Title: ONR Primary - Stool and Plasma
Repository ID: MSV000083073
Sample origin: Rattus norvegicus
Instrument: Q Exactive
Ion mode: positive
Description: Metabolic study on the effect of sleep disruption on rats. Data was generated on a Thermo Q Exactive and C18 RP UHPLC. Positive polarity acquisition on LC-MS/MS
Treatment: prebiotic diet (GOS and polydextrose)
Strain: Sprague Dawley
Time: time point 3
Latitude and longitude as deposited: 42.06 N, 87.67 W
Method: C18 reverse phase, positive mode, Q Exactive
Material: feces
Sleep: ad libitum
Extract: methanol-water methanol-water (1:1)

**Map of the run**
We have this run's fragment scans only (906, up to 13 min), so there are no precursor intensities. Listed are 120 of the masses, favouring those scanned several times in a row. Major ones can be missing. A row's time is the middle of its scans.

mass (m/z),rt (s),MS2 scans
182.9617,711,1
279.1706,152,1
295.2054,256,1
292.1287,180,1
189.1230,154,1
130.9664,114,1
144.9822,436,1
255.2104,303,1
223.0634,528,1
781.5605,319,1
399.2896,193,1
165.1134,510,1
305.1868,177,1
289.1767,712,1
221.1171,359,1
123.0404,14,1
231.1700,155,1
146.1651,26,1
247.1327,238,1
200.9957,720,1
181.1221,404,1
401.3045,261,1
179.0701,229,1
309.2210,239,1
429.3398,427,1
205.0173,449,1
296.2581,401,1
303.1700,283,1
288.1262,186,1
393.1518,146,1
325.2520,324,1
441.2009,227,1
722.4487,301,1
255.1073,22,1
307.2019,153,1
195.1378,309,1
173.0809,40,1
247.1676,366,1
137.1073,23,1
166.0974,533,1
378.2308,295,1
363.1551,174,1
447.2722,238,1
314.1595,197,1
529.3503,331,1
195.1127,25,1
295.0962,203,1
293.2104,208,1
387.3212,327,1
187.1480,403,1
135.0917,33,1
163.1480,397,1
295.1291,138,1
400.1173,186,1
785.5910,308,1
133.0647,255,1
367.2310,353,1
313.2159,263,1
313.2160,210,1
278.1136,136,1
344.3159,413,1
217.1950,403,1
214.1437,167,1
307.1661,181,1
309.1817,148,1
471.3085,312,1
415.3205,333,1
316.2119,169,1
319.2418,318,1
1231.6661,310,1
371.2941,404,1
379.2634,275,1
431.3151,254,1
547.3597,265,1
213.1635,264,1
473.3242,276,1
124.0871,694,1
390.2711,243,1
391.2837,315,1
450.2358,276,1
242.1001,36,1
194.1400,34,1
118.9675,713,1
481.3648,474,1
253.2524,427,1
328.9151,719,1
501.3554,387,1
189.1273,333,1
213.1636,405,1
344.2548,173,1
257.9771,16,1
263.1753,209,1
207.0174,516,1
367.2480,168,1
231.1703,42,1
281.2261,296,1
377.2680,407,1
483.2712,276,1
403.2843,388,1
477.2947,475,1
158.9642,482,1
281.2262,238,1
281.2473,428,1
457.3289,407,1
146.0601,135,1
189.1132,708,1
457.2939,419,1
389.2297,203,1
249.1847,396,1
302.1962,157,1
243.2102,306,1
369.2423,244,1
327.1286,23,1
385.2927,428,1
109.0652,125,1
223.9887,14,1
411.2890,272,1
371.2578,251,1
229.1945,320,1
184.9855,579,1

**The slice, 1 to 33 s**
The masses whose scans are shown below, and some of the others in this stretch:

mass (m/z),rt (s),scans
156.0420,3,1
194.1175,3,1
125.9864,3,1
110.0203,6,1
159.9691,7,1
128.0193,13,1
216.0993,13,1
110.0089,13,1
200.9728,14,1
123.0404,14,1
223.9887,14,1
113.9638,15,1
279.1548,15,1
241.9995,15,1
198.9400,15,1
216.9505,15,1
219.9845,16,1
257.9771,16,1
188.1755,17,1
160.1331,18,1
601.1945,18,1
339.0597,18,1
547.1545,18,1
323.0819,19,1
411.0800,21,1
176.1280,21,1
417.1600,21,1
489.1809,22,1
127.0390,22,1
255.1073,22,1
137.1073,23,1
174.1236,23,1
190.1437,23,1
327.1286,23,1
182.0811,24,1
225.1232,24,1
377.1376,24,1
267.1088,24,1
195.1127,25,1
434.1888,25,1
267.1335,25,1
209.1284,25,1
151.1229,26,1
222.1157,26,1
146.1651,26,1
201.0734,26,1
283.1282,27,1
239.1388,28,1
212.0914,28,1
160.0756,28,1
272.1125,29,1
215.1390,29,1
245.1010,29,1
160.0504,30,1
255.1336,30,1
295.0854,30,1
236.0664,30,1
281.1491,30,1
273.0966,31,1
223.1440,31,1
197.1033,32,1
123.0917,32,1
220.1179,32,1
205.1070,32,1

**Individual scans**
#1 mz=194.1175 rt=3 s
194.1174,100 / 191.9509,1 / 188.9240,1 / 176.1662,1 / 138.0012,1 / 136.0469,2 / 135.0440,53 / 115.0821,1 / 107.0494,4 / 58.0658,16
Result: [M]+ of C11H16NO2; best candidate, uncertain: (4-carboxyphenyl)methyl-trimethylazanium, C[N+](C)(C)Cc1ccc(C(=O)O)cc1. Confidence 0.57.
Candidates for C11H16NO2 [M]+, with the chance of each:
- (4-carboxyphenyl)methyl-trimethylazanium, C[N+](C)(C)Cc1ccc(C(=O)O)cc1 0.57
- (3-carboxyphenyl)methyl-trimethylazanium, C[N+](C)(C)Cc1cccc(C(=O)O)c1 0.06
- other 0.37
Peak assignments:
- 58.0658: C3H8N+
- 107.0494: C7H7O+ loss of C4H9NO
- 135.0440: C8H7O2+ loss of C3H9N
- 194.1174: C11H16NO2+ (precursor)

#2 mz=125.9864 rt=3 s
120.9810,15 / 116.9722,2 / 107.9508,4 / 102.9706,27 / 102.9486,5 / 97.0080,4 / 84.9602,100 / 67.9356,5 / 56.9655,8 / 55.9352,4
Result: Probably not a sample metabolite as such: calcium adduct ion, CaC3H4NO2+. Confidence 0.65.

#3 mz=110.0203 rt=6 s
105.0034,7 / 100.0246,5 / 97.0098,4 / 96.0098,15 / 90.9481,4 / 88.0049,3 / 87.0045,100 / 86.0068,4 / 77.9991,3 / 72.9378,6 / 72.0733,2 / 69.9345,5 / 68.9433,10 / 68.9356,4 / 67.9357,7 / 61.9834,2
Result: Reads as inorganic or metal-containing ion. This scan alone may not settle the call. Confidence 0.90.

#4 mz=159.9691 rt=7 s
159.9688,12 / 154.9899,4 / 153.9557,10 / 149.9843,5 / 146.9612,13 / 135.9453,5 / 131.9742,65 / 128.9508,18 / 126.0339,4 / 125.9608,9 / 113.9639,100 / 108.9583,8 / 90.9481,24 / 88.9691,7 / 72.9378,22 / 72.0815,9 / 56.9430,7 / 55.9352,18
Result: Reads as inorganic or metal-containing ion. Confidence 0.80.

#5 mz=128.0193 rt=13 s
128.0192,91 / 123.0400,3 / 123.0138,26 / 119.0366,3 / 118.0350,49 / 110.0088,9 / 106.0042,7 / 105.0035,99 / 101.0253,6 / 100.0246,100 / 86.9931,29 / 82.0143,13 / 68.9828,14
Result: Probably not a sample metabolite as such: magnesium adduct ion, MgC3H6NO3+. Confidence 0.73.

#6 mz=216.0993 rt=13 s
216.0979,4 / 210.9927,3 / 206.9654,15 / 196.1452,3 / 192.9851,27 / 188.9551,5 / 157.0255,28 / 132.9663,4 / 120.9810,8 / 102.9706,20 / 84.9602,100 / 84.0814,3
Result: Ion formula probably C11H15NNaO2+. This scan alone may not settle the call. Much of the strong signal is not assigned to this ion.

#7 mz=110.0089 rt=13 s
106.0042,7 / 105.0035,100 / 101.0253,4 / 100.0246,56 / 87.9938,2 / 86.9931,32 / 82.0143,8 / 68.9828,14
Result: Probably not a sample metabolite as such: magnesium adduct ion, MgC3H4NO2+. Confidence 0.96.

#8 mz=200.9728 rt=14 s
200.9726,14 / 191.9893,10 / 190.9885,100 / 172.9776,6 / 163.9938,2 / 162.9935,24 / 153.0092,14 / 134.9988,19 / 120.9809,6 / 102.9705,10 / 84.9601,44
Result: Probably not a sample metabolite as such: calcium adduct ion, CaC8H3NO3+. Confidence 0.93.

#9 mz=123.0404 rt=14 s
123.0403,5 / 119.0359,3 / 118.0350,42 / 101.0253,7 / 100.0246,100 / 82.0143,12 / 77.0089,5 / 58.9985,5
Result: Probably not a sample metabolite as such: magnesium adduct ion, MgC4H7N2O+. Confidence 0.89.

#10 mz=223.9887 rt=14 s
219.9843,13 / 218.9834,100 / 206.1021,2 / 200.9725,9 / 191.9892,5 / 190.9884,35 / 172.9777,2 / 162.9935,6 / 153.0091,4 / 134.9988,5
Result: Reads as metal adduct ion. Confidence 0.58.

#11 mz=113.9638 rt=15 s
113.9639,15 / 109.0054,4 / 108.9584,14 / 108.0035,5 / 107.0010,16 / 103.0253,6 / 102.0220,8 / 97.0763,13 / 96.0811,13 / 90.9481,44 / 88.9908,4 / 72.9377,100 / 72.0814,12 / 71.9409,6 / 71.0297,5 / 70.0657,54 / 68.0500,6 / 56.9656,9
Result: Probably not a sample metabolite as such: iron adduct ion, FeC2H4NO+. Confidence 0.97.

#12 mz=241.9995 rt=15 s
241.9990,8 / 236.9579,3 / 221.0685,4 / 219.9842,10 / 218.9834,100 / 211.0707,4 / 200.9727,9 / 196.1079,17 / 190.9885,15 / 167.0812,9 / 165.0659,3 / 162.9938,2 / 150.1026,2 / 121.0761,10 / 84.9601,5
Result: Reads as inorganic or metal-containing ion. This scan alone may not settle the call. Confidence 0.78.

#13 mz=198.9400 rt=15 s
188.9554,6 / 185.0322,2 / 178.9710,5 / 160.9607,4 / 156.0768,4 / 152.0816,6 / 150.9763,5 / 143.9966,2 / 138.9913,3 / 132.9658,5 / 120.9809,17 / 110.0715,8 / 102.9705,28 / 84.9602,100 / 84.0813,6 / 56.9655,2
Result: Reads as inorganic or metal-containing ion. Confidence 0.80.

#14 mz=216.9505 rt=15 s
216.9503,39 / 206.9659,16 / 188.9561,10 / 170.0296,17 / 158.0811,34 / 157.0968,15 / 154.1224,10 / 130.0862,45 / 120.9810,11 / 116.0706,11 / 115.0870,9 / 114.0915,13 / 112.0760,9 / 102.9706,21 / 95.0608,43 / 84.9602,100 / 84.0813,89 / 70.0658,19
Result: Reads as inorganic or metal-containing ion. This scan alone may not settle the call. Confidence 0.78.

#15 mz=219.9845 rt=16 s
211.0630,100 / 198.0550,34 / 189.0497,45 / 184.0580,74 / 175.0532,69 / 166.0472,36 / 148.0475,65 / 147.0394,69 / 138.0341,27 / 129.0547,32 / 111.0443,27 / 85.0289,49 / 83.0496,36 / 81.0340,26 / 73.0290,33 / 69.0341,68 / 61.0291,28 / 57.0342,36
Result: No annotation.

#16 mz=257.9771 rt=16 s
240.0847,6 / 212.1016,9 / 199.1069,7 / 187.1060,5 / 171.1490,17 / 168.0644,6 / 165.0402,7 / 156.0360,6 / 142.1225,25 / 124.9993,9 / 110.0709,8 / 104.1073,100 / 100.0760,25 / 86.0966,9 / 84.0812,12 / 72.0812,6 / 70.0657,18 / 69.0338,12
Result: Reads as inorganic or metal-containing ion. This scan alone may not settle the call. Confidence 0.78.

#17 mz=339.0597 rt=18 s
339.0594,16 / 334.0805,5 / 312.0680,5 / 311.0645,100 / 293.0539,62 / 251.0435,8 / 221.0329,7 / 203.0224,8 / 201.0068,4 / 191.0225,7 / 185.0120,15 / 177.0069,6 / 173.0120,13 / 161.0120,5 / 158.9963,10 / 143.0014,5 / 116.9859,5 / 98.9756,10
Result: Reads as metal adduct ion. Confidence 0.72.

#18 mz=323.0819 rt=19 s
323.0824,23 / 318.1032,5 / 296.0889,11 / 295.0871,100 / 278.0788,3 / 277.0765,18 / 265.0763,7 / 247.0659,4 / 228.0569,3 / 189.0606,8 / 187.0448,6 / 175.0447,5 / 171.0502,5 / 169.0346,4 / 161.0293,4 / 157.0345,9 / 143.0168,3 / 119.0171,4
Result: Mass differences fit CO to 295.0871, CH2O2 to 277.0765.

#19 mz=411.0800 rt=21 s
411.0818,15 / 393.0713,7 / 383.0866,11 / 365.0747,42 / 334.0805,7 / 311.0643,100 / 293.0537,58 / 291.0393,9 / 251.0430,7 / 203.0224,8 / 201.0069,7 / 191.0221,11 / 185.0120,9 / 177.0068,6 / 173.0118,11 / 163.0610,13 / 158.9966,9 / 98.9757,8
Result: Mass differences fit CO to 383.0866, CH2O2 to 365.0747.

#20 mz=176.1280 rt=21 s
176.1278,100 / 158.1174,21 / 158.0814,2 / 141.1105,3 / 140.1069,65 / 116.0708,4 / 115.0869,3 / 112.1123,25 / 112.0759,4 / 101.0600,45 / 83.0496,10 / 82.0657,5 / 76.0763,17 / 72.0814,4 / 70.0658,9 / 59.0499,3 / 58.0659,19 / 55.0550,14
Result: [M+H]+ of C8H17NO3; best candidate, uncertain: 5-(2-hydroxypropylamino)pentanoic acid, CC(O)CNCCCCC(=O)O. Confidence 0.65.
Candidates for C8H17NO3 [M+H]+, with the chance of each:
- 5-(2-hydroxypropylamino)pentanoic acid, CC(O)CNCCCCC(=O)O 0.65
- other 0.35
Peak assignments:
- 55.0550: C4H7+
- 58.0659: C3H8N+
- 59.0499: C3H7O+
- 70.0658: C4H8N+
- 72.0814: C4H10N+
- 76.0763: C3H10NO+
- 82.0657: C5H8N+
- 83.0496: C5H7O+
- 101.0600: C5H9O2+ loss of C3H9NO
- 112.0759: C6H10NO+
- 112.1123: C7H14N+ loss of CH2O2 + H2O
- 116.0708: C5H10NO2+ loss of C3H8O
- 140.1069: C8H14NO+ loss of 2 H2O
- 158.1174: C8H16NO2+ loss of H2O
- 176.1278: C8H18NO3+ (precursor)

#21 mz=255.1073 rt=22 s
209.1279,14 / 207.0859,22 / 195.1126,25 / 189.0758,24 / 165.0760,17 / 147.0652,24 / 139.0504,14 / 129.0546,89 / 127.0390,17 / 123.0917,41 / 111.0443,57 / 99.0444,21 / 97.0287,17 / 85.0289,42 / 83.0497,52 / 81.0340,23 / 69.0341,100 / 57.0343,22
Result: Fragments with one fitting formula: 165.0760 C6H13O5+, 147.0652 C6H11O4+, 139.0504 C6H7N2O2+, 123.0917 C7H11N2+, 99.0444 C5H7O2+, 85.0289 C4H5O2+, 83.0497 C5H7O+, 81.0340 C5H5O+, 69.0341 C4H5O+.

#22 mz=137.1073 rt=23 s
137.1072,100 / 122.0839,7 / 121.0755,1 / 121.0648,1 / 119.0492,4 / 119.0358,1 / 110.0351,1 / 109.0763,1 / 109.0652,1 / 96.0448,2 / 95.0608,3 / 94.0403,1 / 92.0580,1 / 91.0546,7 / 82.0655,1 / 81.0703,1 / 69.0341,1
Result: Likely formula C8H12N2 ([M+H]+, ion C8H13N2+). Confidence 0.81.
Candidates for C8H12N2 [M+H]+, with the chance of each:
- 2-Isopropyl-5-methylpyrazine, Cc1cnc(C(C)C)cn1 0.06
- 2,6-Diethylpyrazine, CCc1cncc(CC)n1 0.03
- 2,5-diethylpyrazine, CCc1cnc(CC)cn1 0.03
- other 0.88
Peak assignments:
- 81.0703: C6H9+ loss of C2H4N2
- 82.0655: C5H8N+ loss of C3H5N
- 91.0546: C7H7+ loss of CH6N2
- 95.0608: C5H7N2+ loss of C3H6
- 109.0763: C6H9N2+ loss of C2H4
- 121.0755: C7H9N2+ loss of CH4
- 122.0839: C7H10N2+•
- 137.1072: C8H13N2+ (precursor)

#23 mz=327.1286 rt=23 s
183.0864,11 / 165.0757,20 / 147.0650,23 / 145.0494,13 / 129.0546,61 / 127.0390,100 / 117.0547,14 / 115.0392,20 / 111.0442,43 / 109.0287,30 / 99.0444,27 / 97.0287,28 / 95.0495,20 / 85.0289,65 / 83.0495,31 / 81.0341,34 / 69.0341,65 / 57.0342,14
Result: Composition C12H23O10+; not identified further. Confidence 1.00.
Candidates for C12H24O11 [M+H-H2O]+, with the chance of each:
- maltitol, OCC(O)C(O)C(OC1OC(CO)C(O)C(O)C1O)C(O)CO 0.28
- alpha-Galf-(1->2)-Gal-OH, OCC(O)C(O)C(O)C(CO)OC1OC(C(O)CO)C(O)C1O 0.03
- other 0.69
Peak assignments:
- 57.0342: C3H5O+
- 69.0341: C4H5O+
- 81.0341: C5H5O+
- 83.0495: C5H7O+
- 85.0289: C4H5O2+
- 95.0495: C6H7O+
- 97.0287: C5H5O2+
- 99.0444: C5H7O2+
- 109.0287: C6H5O2+
- 111.0442: C6H7O2+
- 115.0392: C5H7O3+
- 117.0547: C5H9O3+
- 127.0390: C6H7O3+
- 129.0546: C6H9O3+
- 145.0494: C6H9O4+
- 147.0650: C6H11O4+
- 165.0757: C6H13O5+
- 183.0864: C6H15O6+

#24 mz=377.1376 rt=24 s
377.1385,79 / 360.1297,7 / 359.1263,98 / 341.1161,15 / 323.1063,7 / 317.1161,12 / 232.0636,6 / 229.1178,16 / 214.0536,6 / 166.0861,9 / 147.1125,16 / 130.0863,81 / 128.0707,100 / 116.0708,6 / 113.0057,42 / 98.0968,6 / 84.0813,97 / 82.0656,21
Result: Mass differences fit 2 H2O to 341.1161, C2H4O2 to 317.1161. Formula candidates: C15H25N2O7S+, score 0.79. If right, neutral C15H24N2O7S, [M+H]+. If C15H25N2O7S+: assigned product ions: 359.1263 C15H23N2O6S+, 341.1161 C15H21N2O5S+, 323.1063 C15H19N2O4S+, 317.1161 C13H21N2O5S+, 232.0636 C9H14NO4S+, 229.1178 C10H17N2O4+, 214.0536 C9H12NO3S+, 166.0861 C9H12NO2+, 147.1125 C6H15N2O2+, 130.0863 C6H12NO2+, 128.0707 C6H10NO2+, 116.0708 C5H10NO2+, 113.0057 C5H5OS+, 98.0968 C6H12N+, 84.0813 C5H10N+, 82.0656 C5H8N+.

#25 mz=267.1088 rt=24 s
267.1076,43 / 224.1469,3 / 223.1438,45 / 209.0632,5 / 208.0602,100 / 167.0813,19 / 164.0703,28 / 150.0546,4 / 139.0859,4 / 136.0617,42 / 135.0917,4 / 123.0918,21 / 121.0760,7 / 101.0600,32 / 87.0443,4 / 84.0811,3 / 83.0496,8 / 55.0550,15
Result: Fragments with one fitting formula: 136.0617 C5H6N5+, 123.0918 C7H11N2+, 121.0760 C7H9N2+, 101.0600 C5H9O2+, 83.0496 C5H7O+. Possible markers: 136.0617 (protonated adenine).

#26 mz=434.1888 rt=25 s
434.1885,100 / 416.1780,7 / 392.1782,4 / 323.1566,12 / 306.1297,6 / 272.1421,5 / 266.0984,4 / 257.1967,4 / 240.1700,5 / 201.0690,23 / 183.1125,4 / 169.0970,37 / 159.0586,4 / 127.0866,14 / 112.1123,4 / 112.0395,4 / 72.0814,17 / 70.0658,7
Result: Likely formula C17H31N5O4S2 ([M+H]+, ion C17H32N5O4S2+). Confidence 0.87.
Peak assignments:
- 70.0658: C4H8N+
- 72.0814: C4H10N+
- 112.0395: C5H6NO2+
- 112.1123: C7H14N+
- 127.0866: C6H11N2O+
- 159.0586: C6H11N2OS+
- 169.0970: C8H13N2O2+
- 183.1125: C9H15N2O2+
- 201.0690: C8H13N2O2S+
- 240.1700: C12H22N3O2+
- 257.1967: C12H25N4O2+
- 266.0984: C14H18O3S+•
- 272.1421: C12H22N3O2S+
- 323.1566: C12H27N4O2S2+
- 392.1782: C15H30N5O3S2+ loss of C2H2O
- 416.1780: C17H30N5O3S2+ loss of H2O
- 434.1885: C17H32N5O4S2+ (precursor)

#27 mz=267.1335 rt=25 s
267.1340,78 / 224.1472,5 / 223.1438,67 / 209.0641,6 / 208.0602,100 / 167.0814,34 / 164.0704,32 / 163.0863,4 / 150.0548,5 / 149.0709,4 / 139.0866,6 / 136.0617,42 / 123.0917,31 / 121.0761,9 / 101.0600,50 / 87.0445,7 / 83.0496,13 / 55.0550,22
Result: Ion formula probably C13H19N2O4+. This scan alone may not settle the call. Confidence 0.80.
Peak assignments:
- 55.0550: C4H7+
- 83.0496: C5H7O+
- 87.0445: C4H7O2+
- 101.0600: C5H9O2+
- 121.0761: C7H9N2+
- 123.0917: C7H11N2+
- 139.0866: C7H11N2O+
- 149.0709: C8H9N2O+
- 150.0548: C8H8NO2+
- 163.0863: C9H11N2O+
- 164.0704: C9H10NO2+
- 167.0814: C8H11N2O2+
- 208.0602: C10H10NO4+ loss of C3H9N
- 223.1438: C12H19N2O2+ loss of CO2
- 267.1340: C13H19N2O4+ (precursor)

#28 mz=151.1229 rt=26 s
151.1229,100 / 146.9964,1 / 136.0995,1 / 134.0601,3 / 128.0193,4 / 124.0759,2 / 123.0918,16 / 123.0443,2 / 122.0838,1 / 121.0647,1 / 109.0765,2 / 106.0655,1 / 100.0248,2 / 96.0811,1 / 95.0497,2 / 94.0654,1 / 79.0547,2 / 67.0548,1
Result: Ion formula probably C9H15N2+. Confidence 0.50.
Peak assignments:
- 67.0548: C5H7+ loss of C4H8N2
- 79.0547: C6H7+ loss of C3H8N2
- 94.0654: C6H8N+ loss of C3H7N
- 96.0811: C6H10N+ loss of C3H5N
- 106.0655: C7H8N+ loss of C2H7N
- 109.0765: C6H9N2+ loss of C3H6
- 123.0918: C7H11N2+ loss of C2H4
- 151.1229: C9H15N2+ (precursor)

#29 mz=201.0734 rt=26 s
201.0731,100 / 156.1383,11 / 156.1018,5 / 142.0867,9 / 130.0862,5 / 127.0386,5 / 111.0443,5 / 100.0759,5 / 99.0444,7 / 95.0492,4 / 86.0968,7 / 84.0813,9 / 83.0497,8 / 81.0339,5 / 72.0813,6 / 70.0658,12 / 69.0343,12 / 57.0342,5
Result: No annotation.

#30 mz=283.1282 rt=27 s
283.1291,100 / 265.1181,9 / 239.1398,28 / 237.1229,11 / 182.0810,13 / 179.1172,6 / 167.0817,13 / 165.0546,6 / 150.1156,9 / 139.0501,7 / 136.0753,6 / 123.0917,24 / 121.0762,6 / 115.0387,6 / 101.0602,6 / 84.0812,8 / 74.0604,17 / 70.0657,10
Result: [M+H]+ of C13H18N2O5; probably Thr-Tyr, CC(O)C(N)C(=O)NC(Cc1ccc(O)cc1)C(=O)O or a near isomer. Confidence 0.71.
Peak assignments:
- 70.0657: C4H8N+
- 74.0604: C3H8NO+
- 84.0812: C5H10N+
- 101.0602: C5H9O2+
- 115.0387: C5H7O3+
- 121.0762: C7H9N2+
- 123.0917: C7H11N2+
- 136.0753: C8H10NO+
- 139.0501: C6H7N2O2+
- 150.1156: C9H14N2+•
- 165.0546: C9H9O3+
- 167.0817: C8H11N2O2+
- 179.1172: C10H15N2O+
- 182.0810: C9H12NO3+
- 237.1229: C12H17N2O3+ loss of CH2O2
- 239.1398: C12H19N2O3+ loss of CO2
- 265.1181: C13H17N2O4+ loss of H2O
- 283.1291: C13H19N2O5+ (precursor)

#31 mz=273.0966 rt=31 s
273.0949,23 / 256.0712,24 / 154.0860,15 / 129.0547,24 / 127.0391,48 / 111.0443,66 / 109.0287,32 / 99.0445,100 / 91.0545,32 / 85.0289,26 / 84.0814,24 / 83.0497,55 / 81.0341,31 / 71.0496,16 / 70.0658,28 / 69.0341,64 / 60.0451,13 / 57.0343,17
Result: Level 4: C12H16O7 | [M+H]+.
Peak assignments:
- 57.0343: C3H5O+
- 69.0341: C4H5O+
- 71.0496: C4H7O+
- 81.0341: C5H5O+
- 83.0497: C5H7O+
- 85.0289: C4H5O2+
- 91.0545: C7H7+
- 99.0445: C5H7O2+
- 109.0287: C6H5O2+
- 111.0443: C6H7O2+
- 127.0391: C6H7O3+
- 129.0547: C6H9O3+
- 273.0949: C12H17O7+ (precursor)

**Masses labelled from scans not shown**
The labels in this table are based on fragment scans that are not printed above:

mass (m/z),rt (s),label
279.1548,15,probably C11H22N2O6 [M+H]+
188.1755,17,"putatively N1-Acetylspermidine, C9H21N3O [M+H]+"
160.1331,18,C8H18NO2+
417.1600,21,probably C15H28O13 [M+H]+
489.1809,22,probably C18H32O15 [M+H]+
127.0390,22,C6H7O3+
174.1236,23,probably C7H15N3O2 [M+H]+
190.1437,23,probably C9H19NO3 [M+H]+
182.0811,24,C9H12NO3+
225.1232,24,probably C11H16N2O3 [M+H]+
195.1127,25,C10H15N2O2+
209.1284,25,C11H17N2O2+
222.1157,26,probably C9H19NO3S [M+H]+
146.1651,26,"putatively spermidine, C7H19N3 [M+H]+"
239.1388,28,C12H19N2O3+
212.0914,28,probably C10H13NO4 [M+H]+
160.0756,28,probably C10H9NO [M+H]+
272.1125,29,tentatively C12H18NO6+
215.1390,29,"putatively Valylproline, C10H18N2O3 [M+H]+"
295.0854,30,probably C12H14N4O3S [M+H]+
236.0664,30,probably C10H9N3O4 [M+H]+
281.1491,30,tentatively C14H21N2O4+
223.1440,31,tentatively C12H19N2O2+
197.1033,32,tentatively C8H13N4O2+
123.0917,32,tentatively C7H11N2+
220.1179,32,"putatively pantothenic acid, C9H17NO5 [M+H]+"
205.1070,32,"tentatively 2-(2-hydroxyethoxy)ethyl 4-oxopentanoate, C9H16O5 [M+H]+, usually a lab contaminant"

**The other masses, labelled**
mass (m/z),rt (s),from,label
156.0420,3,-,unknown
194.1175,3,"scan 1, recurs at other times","tentatively (4-carboxyphenyl)methyl-trimethylazanium, C11H16NO2 [M]+, usually a lab contaminant (perhaps background, or a peak's tail)"
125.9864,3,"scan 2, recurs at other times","probably a calcium adduct ion (perhaps background, or a peak's tail)"
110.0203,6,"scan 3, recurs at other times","probably an inorganic or metal-containing ion (perhaps background, or a peak's tail)"
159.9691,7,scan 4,probably an inorganic or metal-containing ion
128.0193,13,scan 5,probably a magnesium adduct ion
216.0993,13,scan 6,tentatively C11H15NNaO2+ (the spectrum may be mixed)
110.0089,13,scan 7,probably a magnesium adduct ion
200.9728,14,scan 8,probably a calcium adduct ion
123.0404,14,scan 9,probably a magnesium adduct ion
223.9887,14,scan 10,probably a metal adduct ion
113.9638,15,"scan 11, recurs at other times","probably an iron adduct ion (perhaps background, or a peak's tail)"
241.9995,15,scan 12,probably an inorganic or metal-containing ion
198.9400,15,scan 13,probably an inorganic or metal-containing ion
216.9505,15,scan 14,probably an inorganic or metal-containing ion
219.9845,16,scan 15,unknown
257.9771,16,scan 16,probably an inorganic or metal-containing ion
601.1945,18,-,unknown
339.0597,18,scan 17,probably a metal adduct ion
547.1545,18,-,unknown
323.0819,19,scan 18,unknown
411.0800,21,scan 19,unknown
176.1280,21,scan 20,"tentatively 5-(2-hydroxypropylamino)pentanoic acid, C8H17NO3 [M+H]+"
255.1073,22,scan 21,unknown
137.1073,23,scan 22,probably C8H12N2 [M+H]+
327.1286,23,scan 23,C12H23O10+
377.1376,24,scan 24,unknown
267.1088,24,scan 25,unknown
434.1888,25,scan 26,probably C17H31N5O4S2 [M+H]+
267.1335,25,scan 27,tentatively C13H19N2O4+
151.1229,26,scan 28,tentatively C9H15N2+
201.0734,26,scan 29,unknown
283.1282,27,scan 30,"likely Thr-Tyr or an isomer, C13H18N2O5 [M+H]+"
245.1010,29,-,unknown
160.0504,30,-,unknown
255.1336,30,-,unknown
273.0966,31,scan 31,probably C12H16O7 [M+H]+